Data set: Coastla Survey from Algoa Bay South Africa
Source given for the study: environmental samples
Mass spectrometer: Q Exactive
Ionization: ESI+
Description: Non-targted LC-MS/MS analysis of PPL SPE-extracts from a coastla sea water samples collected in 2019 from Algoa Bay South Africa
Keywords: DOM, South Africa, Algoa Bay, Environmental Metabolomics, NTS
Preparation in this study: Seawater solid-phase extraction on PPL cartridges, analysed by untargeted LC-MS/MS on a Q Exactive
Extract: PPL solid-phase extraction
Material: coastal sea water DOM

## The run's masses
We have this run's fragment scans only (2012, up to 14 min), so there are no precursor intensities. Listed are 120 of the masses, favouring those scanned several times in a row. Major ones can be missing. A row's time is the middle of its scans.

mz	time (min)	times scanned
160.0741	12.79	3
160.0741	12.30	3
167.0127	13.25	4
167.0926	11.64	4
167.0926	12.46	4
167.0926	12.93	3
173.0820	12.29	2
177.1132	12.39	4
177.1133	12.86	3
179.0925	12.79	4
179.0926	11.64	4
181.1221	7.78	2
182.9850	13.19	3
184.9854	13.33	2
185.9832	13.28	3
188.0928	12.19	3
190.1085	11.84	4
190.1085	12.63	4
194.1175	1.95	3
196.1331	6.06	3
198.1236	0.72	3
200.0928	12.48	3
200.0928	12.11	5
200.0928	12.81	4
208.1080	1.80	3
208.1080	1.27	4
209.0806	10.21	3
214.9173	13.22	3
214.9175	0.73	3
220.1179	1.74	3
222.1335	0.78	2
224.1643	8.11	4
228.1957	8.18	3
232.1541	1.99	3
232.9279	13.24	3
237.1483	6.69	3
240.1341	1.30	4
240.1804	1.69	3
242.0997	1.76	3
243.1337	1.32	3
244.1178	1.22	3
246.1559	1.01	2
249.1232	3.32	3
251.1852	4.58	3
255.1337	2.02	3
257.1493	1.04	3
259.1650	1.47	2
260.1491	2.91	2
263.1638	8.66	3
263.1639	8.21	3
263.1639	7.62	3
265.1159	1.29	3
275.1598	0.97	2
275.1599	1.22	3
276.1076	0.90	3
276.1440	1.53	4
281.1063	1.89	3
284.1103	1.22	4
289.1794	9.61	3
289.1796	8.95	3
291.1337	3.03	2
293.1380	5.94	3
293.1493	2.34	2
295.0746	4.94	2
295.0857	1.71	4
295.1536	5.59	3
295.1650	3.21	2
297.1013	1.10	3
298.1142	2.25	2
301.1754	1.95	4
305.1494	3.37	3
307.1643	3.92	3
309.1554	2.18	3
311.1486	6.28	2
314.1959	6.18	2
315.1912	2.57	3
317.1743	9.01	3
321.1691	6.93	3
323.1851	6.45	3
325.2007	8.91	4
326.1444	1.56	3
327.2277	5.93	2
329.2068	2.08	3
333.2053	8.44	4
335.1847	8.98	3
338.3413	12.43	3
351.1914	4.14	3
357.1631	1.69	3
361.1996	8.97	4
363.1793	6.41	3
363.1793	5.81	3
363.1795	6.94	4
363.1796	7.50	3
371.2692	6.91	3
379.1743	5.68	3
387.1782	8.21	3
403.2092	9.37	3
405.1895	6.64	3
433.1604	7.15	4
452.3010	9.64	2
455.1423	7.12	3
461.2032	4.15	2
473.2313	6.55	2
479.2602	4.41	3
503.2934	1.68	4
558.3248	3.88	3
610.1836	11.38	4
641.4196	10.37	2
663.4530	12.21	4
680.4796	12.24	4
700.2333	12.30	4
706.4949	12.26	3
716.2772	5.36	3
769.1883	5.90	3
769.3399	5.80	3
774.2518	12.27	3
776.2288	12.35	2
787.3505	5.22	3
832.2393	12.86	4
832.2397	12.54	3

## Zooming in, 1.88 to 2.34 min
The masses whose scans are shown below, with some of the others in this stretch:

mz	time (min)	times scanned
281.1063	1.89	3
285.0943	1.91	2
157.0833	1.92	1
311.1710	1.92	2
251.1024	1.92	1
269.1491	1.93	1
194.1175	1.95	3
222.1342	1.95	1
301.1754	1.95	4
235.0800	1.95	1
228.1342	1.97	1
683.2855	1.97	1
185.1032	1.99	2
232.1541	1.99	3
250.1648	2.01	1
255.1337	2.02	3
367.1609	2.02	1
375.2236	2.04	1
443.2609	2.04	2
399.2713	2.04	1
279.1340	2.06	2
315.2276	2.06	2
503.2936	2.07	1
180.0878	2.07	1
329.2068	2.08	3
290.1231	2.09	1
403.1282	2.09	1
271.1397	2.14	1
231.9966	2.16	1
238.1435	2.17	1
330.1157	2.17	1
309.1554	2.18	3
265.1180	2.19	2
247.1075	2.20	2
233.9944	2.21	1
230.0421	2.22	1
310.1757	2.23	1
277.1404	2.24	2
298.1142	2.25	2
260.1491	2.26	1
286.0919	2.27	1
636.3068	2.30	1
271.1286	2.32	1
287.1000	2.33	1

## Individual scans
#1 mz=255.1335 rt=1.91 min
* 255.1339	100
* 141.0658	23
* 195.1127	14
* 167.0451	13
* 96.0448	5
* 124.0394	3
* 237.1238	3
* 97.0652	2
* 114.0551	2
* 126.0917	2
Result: Likely formula C12H18N2O4 ([M+H]+, ion C12H19N2O4+). Confidence 0.83.
Assigned peaks:
m/z 96.0448 C5H6NO+
m/z 97.0652 C6H9O+
m/z 114.0551 C5H8NO2+
m/z 124.0394 C6H6NO2+
m/z 126.0917 C7H12NO+
m/z 141.0658 C6H9N2O2+
m/z 167.0451 C7H7N2O3+
m/z 195.1127 C10H15N2O2+
m/z 237.1238 C12H17N2O3+
m/z 255.1339 C12H19N2O4+ (precursor)

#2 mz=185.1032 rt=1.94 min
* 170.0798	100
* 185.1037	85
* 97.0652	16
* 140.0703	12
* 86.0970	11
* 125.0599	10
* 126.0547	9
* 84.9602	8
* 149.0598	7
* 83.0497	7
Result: Likely formula C7H12N4O2 ([M+H]+, ion C7H13N4O2+). Confidence 0.84.
Assigned peaks:
m/z 83.0497 C5H7O+
m/z 86.0970 C5H12N+
m/z 126.0547 C6H8NO2+
m/z 170.0798 C6H10N4O2+•
m/z 185.1037 C7H13N4O2+ (precursor)

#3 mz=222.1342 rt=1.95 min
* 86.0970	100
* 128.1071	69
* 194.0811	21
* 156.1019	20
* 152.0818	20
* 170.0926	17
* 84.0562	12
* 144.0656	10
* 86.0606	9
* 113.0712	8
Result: By mass alone: 156.1019 C8H14NO2+, 152.0818 C7H10N3O+, 128.1071 C7H14NO+, 113.0712 C5H9N2O+, 86.0970 C5H12N+, 86.0606 C4H8NO+, 84.0562 C3H6N3+. Formula candidates: C9H20NO5+, score 0.09; C10H16N5O+, score 0.09. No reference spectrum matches.

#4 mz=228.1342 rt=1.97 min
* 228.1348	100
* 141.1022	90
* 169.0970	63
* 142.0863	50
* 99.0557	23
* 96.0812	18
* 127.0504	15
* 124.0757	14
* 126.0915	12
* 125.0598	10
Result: Best ion formula, uncertain: C10H18N3O3+. Confidence 0.89.
Assigned peaks:
m/z 96.0812 C6H10N+
m/z 99.0557 C4H7N2O+
m/z 124.0757 C7H10NO+
m/z 125.0598 C7H9O2+
m/z 126.0915 C7H12NO+
m/z 127.0504 C5H7N2O2+
m/z 141.1022 C7H13N2O+
m/z 142.0863 C7H12NO2+
m/z 169.0970 C8H13N2O2+
m/z 228.1348 C10H18N3O3+ (precursor)

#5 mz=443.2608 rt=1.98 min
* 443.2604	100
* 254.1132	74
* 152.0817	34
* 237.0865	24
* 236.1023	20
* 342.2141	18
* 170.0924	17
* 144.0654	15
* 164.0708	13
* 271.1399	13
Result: By mass alone: 170.0924 C7H12N3O2+, 152.0817 C7H10N3O+, 144.0654 C6H10NO3+. No confident formula. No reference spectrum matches.

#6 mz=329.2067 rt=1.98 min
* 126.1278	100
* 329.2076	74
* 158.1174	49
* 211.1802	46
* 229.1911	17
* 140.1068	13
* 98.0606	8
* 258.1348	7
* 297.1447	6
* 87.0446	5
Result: Best ion formula, uncertain: C16H29N2O5+. Confidence 0.68.
Assigned peaks:
m/z 87.0446 C4H7O2+
m/z 98.0606 C5H8NO+
m/z 126.1278 C8H16N+
m/z 140.1068 C8H14NO+
m/z 158.1174 C8H16NO2+
m/z 211.1802 C12H23N2O+
m/z 229.1911 C12H25N2O2+
m/z 258.1348 C12H20NO5+
m/z 329.2076 C16H29N2O5+ (precursor)

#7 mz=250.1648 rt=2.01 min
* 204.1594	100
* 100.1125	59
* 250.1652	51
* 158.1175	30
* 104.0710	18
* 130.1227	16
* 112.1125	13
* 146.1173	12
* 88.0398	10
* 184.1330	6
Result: Likely formula C11H23NO5 ([M+H]+, ion C11H24NO5+). Confidence 0.99. Class: Carboxylic acids and derivatives.
Structure candidates for C11H23NO5 [M+H]+, most likely first:
CCCCCC(NCC(O)C(O)CO)C(=O)O (in silico), p=0.09
CCCCCC(NC(CO)(CO)CO)C(=O)O (in silico), p=0.03
none of these, p=0.88
Assigned peaks:
m/z 88.0398 C3H6NO2+
m/z 100.1125 C6H14N+
m/z 104.0710 C4H10NO2+
m/z 112.1125 C7H14N+
m/z 130.1227 C7H16NO+
m/z 146.1173 C7H16NO2+
m/z 158.1175 C8H16NO2+
m/z 184.1330 C10H18NO2+
m/z 204.1594 C10H22NO3+
m/z 250.1652 C11H24NO5+ (precursor)

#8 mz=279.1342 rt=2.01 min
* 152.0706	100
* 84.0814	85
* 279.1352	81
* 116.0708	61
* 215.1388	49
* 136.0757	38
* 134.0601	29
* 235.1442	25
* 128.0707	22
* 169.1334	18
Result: Likely formula C14H18N2O4 ([M+H]+, ion C14H19N2O4+). Confidence 0.72.
Assigned peaks:
m/z 84.0814 C5H10N+
m/z 116.0708 C5H10NO2+
m/z 128.0707 C6H10NO2+
m/z 134.0601 C8H8NO+
m/z 136.0757 C8H10NO+
m/z 152.0706 C8H10NO2+
m/z 235.1442 C13H19N2O2+
m/z 279.1352 C14H19N2O4+ (precursor)

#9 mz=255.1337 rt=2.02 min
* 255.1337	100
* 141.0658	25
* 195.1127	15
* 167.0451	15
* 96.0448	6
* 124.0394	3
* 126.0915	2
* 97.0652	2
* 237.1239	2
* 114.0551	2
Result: Likely formula C12H18N2O4 ([M+H]+, ion C12H19N2O4+). Confidence 0.84.
Assigned peaks:
m/z 96.0448 C5H6NO+
m/z 97.0652 C6H9O+
m/z 114.0551 C5H8NO2+
m/z 124.0394 C6H6NO2+
m/z 126.0915 C7H12NO+
m/z 141.0658 C6H9N2O2+
m/z 167.0451 C7H7N2O3+
m/z 195.1127 C10H15N2O2+
m/z 237.1239 C12H17N2O3+
m/z 255.1337 C12H19N2O4+ (precursor)

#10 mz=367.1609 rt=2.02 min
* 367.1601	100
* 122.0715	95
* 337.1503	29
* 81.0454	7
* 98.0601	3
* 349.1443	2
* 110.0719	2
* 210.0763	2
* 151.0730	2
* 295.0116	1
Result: Best ion formula, uncertain: C16H23N4O6+. Confidence 0.64.
Assigned peaks:
m/z 81.0454 C4H5N2+
m/z 122.0715 C6H8N3+
m/z 337.1503 C15H21N4O5+
m/z 367.1601 C16H23N4O6+ (precursor)

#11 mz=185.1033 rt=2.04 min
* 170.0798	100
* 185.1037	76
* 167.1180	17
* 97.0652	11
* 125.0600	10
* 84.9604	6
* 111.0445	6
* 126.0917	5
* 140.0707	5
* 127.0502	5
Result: Likely formula C7H12N4O2 ([M+H]+, ion C7H13N4O2+). Confidence 0.84.
Assigned peaks:
m/z 127.0502 C5H7N2O2+
m/z 170.0798 C6H10N4O2+•
m/z 185.1037 C7H13N4O2+ (precursor)

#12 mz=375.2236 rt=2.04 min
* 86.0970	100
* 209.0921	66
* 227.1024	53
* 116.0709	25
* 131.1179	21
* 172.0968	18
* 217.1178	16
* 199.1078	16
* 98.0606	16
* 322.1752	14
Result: Likely formula C16H30N4O6 ([M+H]+, ion C16H31N4O6+). Confidence 0.70.
Assigned peaks:
m/z 86.0970 C5H12N+
m/z 98.0606 C5H8NO+
m/z 116.0709 C5H10NO2+
m/z 131.1179 C6H15N2O+
m/z 172.0968 C8H14NO3+
m/z 199.1078 C9H15N2O3+
m/z 217.1178 C9H17N2O4+
m/z 227.1024 C10H15N2O4+

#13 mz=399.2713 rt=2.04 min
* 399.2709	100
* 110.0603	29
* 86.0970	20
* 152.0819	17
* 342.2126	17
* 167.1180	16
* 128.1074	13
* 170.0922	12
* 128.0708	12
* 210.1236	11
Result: Formula only (level 4): ion C18H35N6O4+; adduct uncertain.
Assigned peaks:
m/z 86.0970 C5H12N+
m/z 110.0603 C6H8NO+
m/z 128.0708 C6H10NO2+
m/z 128.1074 C7H14NO+
m/z 152.0819 C7H10N3O+
m/z 167.1180 C9H15N2O+
m/z 170.0922 C7H12N3O2+
m/z 210.1236 C10H16N3O2+
m/z 399.2709 C18H35N6O4+ (precursor)

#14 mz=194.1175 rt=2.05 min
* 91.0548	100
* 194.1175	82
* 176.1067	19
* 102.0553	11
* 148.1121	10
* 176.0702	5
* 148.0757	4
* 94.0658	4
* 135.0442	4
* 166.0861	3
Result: Ion formula C11H16NO2+; adduct and structure open. Confidence 0.99.
Assigned peaks:
m/z 91.0548 C7H7+
m/z 102.0553 C4H8NO2+
m/z 148.0757 C9H10NO+
m/z 148.1121 C10H14N+
m/z 176.1067 C11H14NO+
m/z 194.1175 C11H16NO2+ (precursor)

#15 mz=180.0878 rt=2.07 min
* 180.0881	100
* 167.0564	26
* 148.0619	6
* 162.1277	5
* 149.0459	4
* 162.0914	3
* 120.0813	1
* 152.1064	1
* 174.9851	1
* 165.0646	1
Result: Likely siloxane background ion. Confidence 0.95.

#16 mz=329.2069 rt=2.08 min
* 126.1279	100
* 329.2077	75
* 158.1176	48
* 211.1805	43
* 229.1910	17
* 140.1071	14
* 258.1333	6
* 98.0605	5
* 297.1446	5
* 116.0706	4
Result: Best ion formula, uncertain: C16H29N2O5+. Confidence 0.68.
Assigned peaks:
m/z 98.0605 C5H8NO+
m/z 116.0706 C5H10NO2+
m/z 126.1279 C8H16N+
m/z 140.1071 C8H14NO+
m/z 158.1176 C8H16NO2+
m/z 211.1805 C12H23N2O+
m/z 229.1910 C12H25N2O2+
m/z 258.1333 C12H20NO5+
m/z 329.2077 C16H29N2O5+ (precursor)

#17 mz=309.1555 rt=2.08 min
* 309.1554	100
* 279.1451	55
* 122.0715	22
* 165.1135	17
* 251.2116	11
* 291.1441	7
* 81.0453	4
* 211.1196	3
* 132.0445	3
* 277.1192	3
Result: Best ion formula, uncertain: C14H21N4O4+. Confidence 0.85.
Assigned peaks:
m/z 81.0453 C4H5N2+
m/z 122.0715 C6H8N3+
m/z 132.0445 C8H6NO+
m/z 211.1196 C9H15N4O2+
m/z 279.1451 C13H19N4O3+
m/z 309.1554 C14H21N4O4+ (precursor)

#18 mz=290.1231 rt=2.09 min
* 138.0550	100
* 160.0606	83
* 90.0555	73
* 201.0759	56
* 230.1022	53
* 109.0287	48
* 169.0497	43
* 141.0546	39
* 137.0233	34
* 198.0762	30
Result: Ion formula C12H20NO7+; adduct and structure open. Confidence 0.99.
Assigned peaks:
m/z 90.0555 C3H8NO2+
m/z 109.0287 C6H5O2+
m/z 137.0233 C7H5O3+
m/z 138.0550 C7H8NO2+
m/z 141.0546 C7H9O3+
m/z 160.0606 C6H10NO4+
m/z 169.0497 C8H9O4+
m/z 198.0762 C9H12NO4+
m/z 201.0759 C9H13O5+
m/z 230.1022 C10H16NO5+

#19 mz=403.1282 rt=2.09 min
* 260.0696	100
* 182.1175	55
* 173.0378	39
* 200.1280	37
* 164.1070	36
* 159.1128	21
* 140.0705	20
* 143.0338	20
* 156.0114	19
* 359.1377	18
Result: By mass alone: 164.1070 C10H14NO+, 159.1128 C7H15N2O2+, 140.0705 C7H10NO2+. No confident formula. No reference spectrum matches.

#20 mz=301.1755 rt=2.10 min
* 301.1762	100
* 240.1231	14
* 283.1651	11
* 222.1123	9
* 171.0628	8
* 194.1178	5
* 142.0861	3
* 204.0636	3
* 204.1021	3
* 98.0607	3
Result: Ion formula C14H25N2O5+; adduct and structure open. Confidence 0.94.
Assigned peaks:
m/z 98.0607 C5H8NO+
m/z 142.0861 C7H12NO2+
m/z 194.1178 C11H16NO2+
m/z 204.1021 C12H14NO2+
m/z 222.1123 C12H16NO3+
m/z 240.1231 C12H18NO4+
m/z 283.1651 C14H23N2O4+
m/z 301.1762 C14H25N2O5+ (precursor)

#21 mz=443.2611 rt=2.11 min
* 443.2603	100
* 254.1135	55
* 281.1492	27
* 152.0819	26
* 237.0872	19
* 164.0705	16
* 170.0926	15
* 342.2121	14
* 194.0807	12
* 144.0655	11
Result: Formula candidates: C19H35N6O6+, score 0.64. Top candidate: [M+H]+ of C19H34N6O6. Assuming C19H35N6O6+: assigned ions: 254.1135 C11H16N3O4+, 237.0872 C11H13N2O4+, 194.0807 C10H12NO3+, 170.0926 C7H12N3O2+, 164.0705 C9H10NO2+, 152.0819 C7H10N3O+, 144.0655 C6H10NO3+. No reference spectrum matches.

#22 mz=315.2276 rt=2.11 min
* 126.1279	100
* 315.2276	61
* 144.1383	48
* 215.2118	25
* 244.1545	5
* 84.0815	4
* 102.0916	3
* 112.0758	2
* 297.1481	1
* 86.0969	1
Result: Ion formula C16H31N2O4+; adduct and structure open. Confidence 0.98.
Assigned peaks:
m/z 126.1279 C8H16N+
m/z 144.1383 C8H18NO+
m/z 215.2118 C12H27N2O+
m/z 244.1545 C12H22NO4+
m/z 315.2276 C16H31N2O4+ (precursor)

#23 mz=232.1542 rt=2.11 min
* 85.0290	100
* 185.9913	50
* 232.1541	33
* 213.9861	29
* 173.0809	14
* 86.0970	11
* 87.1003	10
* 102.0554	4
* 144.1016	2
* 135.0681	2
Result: [M+H]+ of CAR 4:0, C11H21NO4 (rule-based lipid annotation).
Assigned peaks:
m/z 85.0290 C4H5O2+
m/z 86.0970 C5H12N+
m/z 173.0809 C8H13O4+
m/z 232.1541 C11H22NO4+ (precursor)

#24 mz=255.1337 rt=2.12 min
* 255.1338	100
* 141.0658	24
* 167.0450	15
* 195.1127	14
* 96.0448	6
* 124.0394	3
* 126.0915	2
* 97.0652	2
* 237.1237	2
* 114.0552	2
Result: Likely formula C12H18N2O4 ([M+H]+, ion C12H19N2O4+). Confidence 0.84.
Assigned peaks:
m/z 96.0448 C5H6NO+
m/z 97.0652 C6H9O+
m/z 114.0552 C5H8NO2+
m/z 124.0394 C6H6NO2+
m/z 126.0915 C7H12NO+
m/z 141.0658 C6H9N2O2+
m/z 167.0450 C7H7N2O3+
m/z 195.1127 C10H15N2O2+
m/z 237.1237 C12H17N2O3+
m/z 255.1338 C12H19N2O4+ (precursor)

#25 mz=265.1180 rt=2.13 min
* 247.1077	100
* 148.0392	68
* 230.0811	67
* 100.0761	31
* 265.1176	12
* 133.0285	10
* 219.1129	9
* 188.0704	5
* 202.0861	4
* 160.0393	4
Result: Likely formula C13H16N2O4 ([M+H]+, ion C13H17N2O4+). Confidence 0.96.
Assigned peaks:
m/z 100.0761 C5H10NO+
m/z 133.0285 C8H5O2+
m/z 148.0392 C8H6NO2+
m/z 188.0704 C11H10NO2+
m/z 202.0861 C12H12NO2+
m/z 219.1129 C12H15N2O2+
m/z 230.0811 C13H12NO3+
m/z 247.1077 C13H15N2O3+
m/z 265.1176 C13H17N2O4+ (precursor)

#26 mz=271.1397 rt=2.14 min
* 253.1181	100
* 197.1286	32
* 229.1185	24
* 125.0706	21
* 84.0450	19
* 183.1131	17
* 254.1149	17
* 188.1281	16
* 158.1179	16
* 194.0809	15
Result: Mass differences fit NH3 to 254.1149. By mass alone: 158.1179 C8H16NO2+, 84.0450 C4H6NO+. No confident formula. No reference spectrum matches.

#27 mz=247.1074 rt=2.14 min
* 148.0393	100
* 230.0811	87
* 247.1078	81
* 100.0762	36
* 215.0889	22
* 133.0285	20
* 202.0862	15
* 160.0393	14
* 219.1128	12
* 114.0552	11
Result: Comes out with scan 25, and the two masses fit one molecule, C13H16N2O4, as [M+H]+ there and [M+H-H2O]+ here. The ion is then C13H15N2O3+.
Assigned peaks:
m/z 100.0762 C5H10NO+
m/z 114.0552 C5H8NO2+
m/z 133.0285 C8H5O2+
m/z 148.0393 C8H6NO2+
m/z 160.0393 C9H6NO2+
m/z 202.0862 C12H12NO2+
m/z 219.1128 C12H15N2O2+
m/z 230.0811 C13H12NO3+
m/z 247.1078 C13H15N2O3+ (precursor)

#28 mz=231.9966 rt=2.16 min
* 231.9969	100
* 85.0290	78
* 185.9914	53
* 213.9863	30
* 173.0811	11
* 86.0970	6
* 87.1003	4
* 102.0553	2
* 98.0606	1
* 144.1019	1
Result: Best ion formula, uncertain: C8H11BrNO2+. Confidence 0.67.
Assigned peaks:
m/z 85.0290 C4H5O2+
m/z 185.9914 C7H9BrN+
m/z 213.9863 C8H9BrNO+
m/z 231.9969 C8H11BrNO2+ (precursor)

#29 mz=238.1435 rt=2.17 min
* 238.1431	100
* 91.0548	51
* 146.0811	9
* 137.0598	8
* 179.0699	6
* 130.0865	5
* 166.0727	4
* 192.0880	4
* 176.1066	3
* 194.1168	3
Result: Ion formula C13H20NO3+; adduct and structure open. Confidence 0.99.
Assigned peaks:
m/z 91.0548 C7H7+
m/z 130.0865 C6H12NO2+
m/z 137.0598 C8H9O2+
m/z 146.0811 C6H12NO3+
m/z 176.1066 C11H14NO+
m/z 179.0699 C10H11O3+
m/z 238.1431 C13H20NO3+ (precursor)

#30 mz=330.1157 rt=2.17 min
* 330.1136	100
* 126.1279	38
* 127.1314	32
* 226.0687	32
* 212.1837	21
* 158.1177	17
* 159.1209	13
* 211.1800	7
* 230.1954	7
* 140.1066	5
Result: By mass alone: 158.1177 C8H16NO2+, 126.1279 C8H16N+. No confident formula. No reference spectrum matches.

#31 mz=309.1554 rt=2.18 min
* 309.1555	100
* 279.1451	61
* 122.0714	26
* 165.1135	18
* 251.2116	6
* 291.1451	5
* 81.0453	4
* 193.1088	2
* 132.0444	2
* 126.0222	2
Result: Best ion formula, uncertain: C14H21N4O4+. Confidence 0.85.
Assigned peaks:
m/z 81.0453 C4H5N2+
m/z 122.0714 C6H8N3+
m/z 279.1451 C13H19N4O3+
m/z 291.1451 C14H19N4O3+
m/z 309.1555 C14H21N4O4+ (precursor)

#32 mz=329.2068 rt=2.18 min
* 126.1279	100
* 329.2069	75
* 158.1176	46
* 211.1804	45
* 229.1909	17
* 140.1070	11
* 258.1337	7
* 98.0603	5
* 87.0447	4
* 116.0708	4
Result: Best ion formula, uncertain: C16H29N2O5+. Confidence 0.68.
Assigned peaks:
m/z 98.0603 C5H8NO+
m/z 126.1279 C8H16N+
m/z 140.1070 C8H14NO+
m/z 158.1176 C8H16NO2+
m/z 211.1804 C12H23N2O+
m/z 229.1909 C12H25N2O2+
m/z 258.1337 C12H20NO5+
m/z 329.2069 C16H29N2O5+ (precursor)

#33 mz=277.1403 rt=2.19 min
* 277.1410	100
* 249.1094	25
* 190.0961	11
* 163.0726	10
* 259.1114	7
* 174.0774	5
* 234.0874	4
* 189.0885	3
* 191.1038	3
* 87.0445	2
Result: Mass differences fit C2H4 to 249.1094. Formula candidates: C12H17N6O2+, score 0.62. Assuming C12H17N6O2+: assigned ions: 249.1094 C10H13N6O2+, 191.1038 C8H11N6+, 189.0885 C8H9N6+, 174.0774 C8H8N5+, 163.0726 C6H7N6+, 87.0445 C4H7O2+. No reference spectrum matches.

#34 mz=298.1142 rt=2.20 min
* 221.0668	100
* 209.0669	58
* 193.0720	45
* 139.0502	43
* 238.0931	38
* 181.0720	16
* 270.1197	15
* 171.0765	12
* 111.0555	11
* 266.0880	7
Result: Ion formula C11H16N5O5+; adduct and structure open. Confidence 1.00.
Assigned peaks:
m/z 111.0555 C5H7N2O+
m/z 139.0502 C6H7N2O2+
m/z 171.0765 C7H11N2O3+
m/z 181.0720 C7H9N4O2+
m/z 193.0720 C8H9N4O2+
m/z 209.0669 C8H9N4O3+
m/z 221.0668 C9H9N4O3+
m/z 238.0931 C9H12N5O3+
m/z 266.0880 C10H12N5O4+
m/z 270.1197 C10H16N5O4+

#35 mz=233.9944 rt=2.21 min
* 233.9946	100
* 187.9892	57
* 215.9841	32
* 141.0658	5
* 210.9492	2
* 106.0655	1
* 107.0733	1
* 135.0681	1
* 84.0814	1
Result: Mass differences fit H2O to 215.9841, CH2O2 to 187.9892. No confident formula. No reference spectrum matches.

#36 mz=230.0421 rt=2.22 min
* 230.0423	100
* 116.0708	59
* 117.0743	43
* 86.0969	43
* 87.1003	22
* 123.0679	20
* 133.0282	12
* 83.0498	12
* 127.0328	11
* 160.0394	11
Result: By mass alone: 116.0708 C5H10NO2+, 83.0498 C5H7O+. No confident formula. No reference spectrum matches.

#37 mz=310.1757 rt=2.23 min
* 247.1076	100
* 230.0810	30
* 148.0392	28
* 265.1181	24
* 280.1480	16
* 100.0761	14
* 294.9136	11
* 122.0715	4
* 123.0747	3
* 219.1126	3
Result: Best ion formula, uncertain: C15H24N3O4+. This ion alone may not settle the call. Confidence 0.59.
Assigned peaks:
m/z 100.0761 C5H10NO+
m/z 148.0392 C8H6NO2+
m/z 247.1076 C13H15N2O3+
m/z 265.1181 C13H17N2O4+

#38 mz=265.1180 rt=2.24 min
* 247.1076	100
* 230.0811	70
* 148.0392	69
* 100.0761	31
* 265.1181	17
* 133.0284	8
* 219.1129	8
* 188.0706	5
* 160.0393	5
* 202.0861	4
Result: Ion formula C13H17N2O4+; adduct and structure open. Confidence 1.00.
Assigned peaks:
m/z 100.0761 C5H10NO+
m/z 133.0284 C8H5O2+
m/z 148.0392 C8H6NO2+
m/z 160.0393 C9H6NO2+
m/z 188.0706 C11H10NO2+
m/z 202.0861 C12H12NO2+
m/z 219.1129 C12H15N2O2+
m/z 230.0811 C13H12NO3+
m/z 247.1076 C13H15N2O3+
m/z 265.1181 C13H17N2O4+ (precursor)

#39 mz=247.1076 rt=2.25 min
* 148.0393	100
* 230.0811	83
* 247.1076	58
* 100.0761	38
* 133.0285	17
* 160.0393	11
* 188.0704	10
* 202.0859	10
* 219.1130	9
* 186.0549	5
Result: Comes out with scan 25, and together they fit one molecule, C13H16N2O4, as [M+H]+ there and [M+H-H2O]+ here. The ion is then C13H15N2O3+.
Assigned peaks:
m/z 100.0761 C5H10NO+
m/z 133.0285 C8H5O2+
m/z 148.0393 C8H6NO2+
m/z 160.0393 C9H6NO2+
m/z 186.0549 C11H8NO2+
m/z 188.0704 C11H10NO2+
m/z 202.0859 C12H12NO2+
m/z 219.1130 C12H15N2O2+
m/z 230.0811 C13H12NO3+
m/z 247.1076 C13H15N2O3+ (precursor)

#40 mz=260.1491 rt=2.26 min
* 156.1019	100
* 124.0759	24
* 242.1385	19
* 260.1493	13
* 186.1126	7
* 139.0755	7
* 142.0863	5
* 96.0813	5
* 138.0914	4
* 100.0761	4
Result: Likely formula C12H21NO5 ([M+H]+, ion C12H22NO5+). Confidence 0.73.
Assigned peaks:
m/z 96.0813 C6H10N+
m/z 124.0759 C7H10NO+
m/z 138.0914 C8H12NO+
m/z 139.0755 C8H11O2+
m/z 142.0863 C7H12NO2+
m/z 156.1019 C8H14NO2+
m/z 186.1126 C9H16NO3+
m/z 242.1385 C12H20NO4+
m/z 260.1493 C12H22NO5+ (precursor)

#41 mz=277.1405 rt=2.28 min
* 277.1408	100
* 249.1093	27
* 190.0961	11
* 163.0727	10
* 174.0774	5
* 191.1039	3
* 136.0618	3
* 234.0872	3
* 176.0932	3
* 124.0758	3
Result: Mass differences fit C2H4 to 249.1093. Formula candidates: C12H17N6O2+, score 0.90. Assuming C12H17N6O2+: fragments: 249.1093 C10H13N6O2+, 191.1039 C8H11N6+, 176.0932 C8H10N5+, 174.0774 C8H8N5+, 163.0727 C6H7N6+, 136.0618 C5H6N5+, 124.0758 C7H10NO+. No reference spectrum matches.

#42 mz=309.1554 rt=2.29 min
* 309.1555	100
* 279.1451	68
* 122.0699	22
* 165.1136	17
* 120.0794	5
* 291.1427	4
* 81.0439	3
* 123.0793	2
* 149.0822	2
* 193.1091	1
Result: Best ion formula, uncertain: C14H21N4O4+. Confidence 0.85.
Assigned peaks:
m/z 81.0439 C4H5N2+
m/z 165.1136 C8H13N4+
m/z 279.1451 C13H19N4O3+
m/z 309.1555 C14H21N4O4+ (precursor)

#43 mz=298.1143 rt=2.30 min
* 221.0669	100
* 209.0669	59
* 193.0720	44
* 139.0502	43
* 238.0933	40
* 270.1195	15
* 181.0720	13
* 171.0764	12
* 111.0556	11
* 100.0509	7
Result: Ion formula C11H16N5O5+; adduct and structure open. Confidence 1.00.
Assigned peaks:
m/z 100.0509 C3H6N3O+
m/z 111.0556 C5H7N2O+
m/z 139.0502 C6H7N2O2+
m/z 171.0764 C7H11N2O3+
m/z 181.0720 C7H9N4O2+
m/z 193.0720 C8H9N4O2+
m/z 209.0669 C8H9N4O3+
m/z 221.0669 C9H9N4O3+
m/z 238.0933 C9H12N5O3+
m/z 270.1195 C10H16N5O4+

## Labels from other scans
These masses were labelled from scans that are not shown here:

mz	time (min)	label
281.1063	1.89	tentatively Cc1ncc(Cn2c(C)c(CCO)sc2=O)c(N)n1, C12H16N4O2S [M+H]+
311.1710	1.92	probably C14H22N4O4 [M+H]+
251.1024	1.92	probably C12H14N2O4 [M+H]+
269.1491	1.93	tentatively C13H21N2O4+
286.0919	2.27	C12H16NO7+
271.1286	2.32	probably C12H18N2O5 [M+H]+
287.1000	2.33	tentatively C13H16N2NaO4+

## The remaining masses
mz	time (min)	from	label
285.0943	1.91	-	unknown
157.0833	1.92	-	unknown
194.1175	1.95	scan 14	C11H16NO2+
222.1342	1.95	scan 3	unknown
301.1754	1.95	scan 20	C14H25N2O5+
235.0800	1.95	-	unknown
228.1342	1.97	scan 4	tentatively C10H18N3O3+
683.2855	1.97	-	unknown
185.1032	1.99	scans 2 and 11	probably C7H12N4O2 [M+H]+
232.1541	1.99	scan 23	CAR 4:0, C11H21NO4 [M+H]+
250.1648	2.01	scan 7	probably C11H23NO5 [M+H]+
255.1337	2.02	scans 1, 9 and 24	probably C12H18N2O4 [M+H]+
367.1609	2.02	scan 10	tentatively C16H23N4O6+
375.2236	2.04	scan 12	probably C16H30N4O6 [M+H]+
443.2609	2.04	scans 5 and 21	unknown
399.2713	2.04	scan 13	C18H35N6O4+
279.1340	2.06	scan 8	probably C14H18N2O4 [M+H]+
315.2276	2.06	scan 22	C16H31N2O4+
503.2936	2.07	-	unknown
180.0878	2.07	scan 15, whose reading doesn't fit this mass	unknown
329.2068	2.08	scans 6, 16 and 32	tentatively C16H29N2O5+
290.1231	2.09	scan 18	C12H20NO7+
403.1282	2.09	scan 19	unknown
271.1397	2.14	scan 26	unknown
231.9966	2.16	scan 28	tentatively C8H11BrNO2+
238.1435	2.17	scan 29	C13H20NO3+
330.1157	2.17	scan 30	unknown
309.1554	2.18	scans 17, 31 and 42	tentatively C14H21N4O4+
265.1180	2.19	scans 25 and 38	probably C13H16N2O4 [M+H]+
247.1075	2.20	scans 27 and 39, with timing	probably [M+H-H2O]+ of the molecule that gives 265.1180 (C13H16N2O4)
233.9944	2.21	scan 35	unknown
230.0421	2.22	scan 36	unknown
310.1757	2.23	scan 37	tentatively C15H24N3O4+
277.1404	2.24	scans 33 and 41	unknown
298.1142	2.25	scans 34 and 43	C11H16N5O5+
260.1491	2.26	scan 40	probably C12H21NO5 [M+H]+
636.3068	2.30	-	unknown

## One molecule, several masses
- At 2.19 min, 2 masses probably come from one molecule, C13H16N2O4: 265.1180 [M+H]+ and 247.1075 [M+H-H2O]+.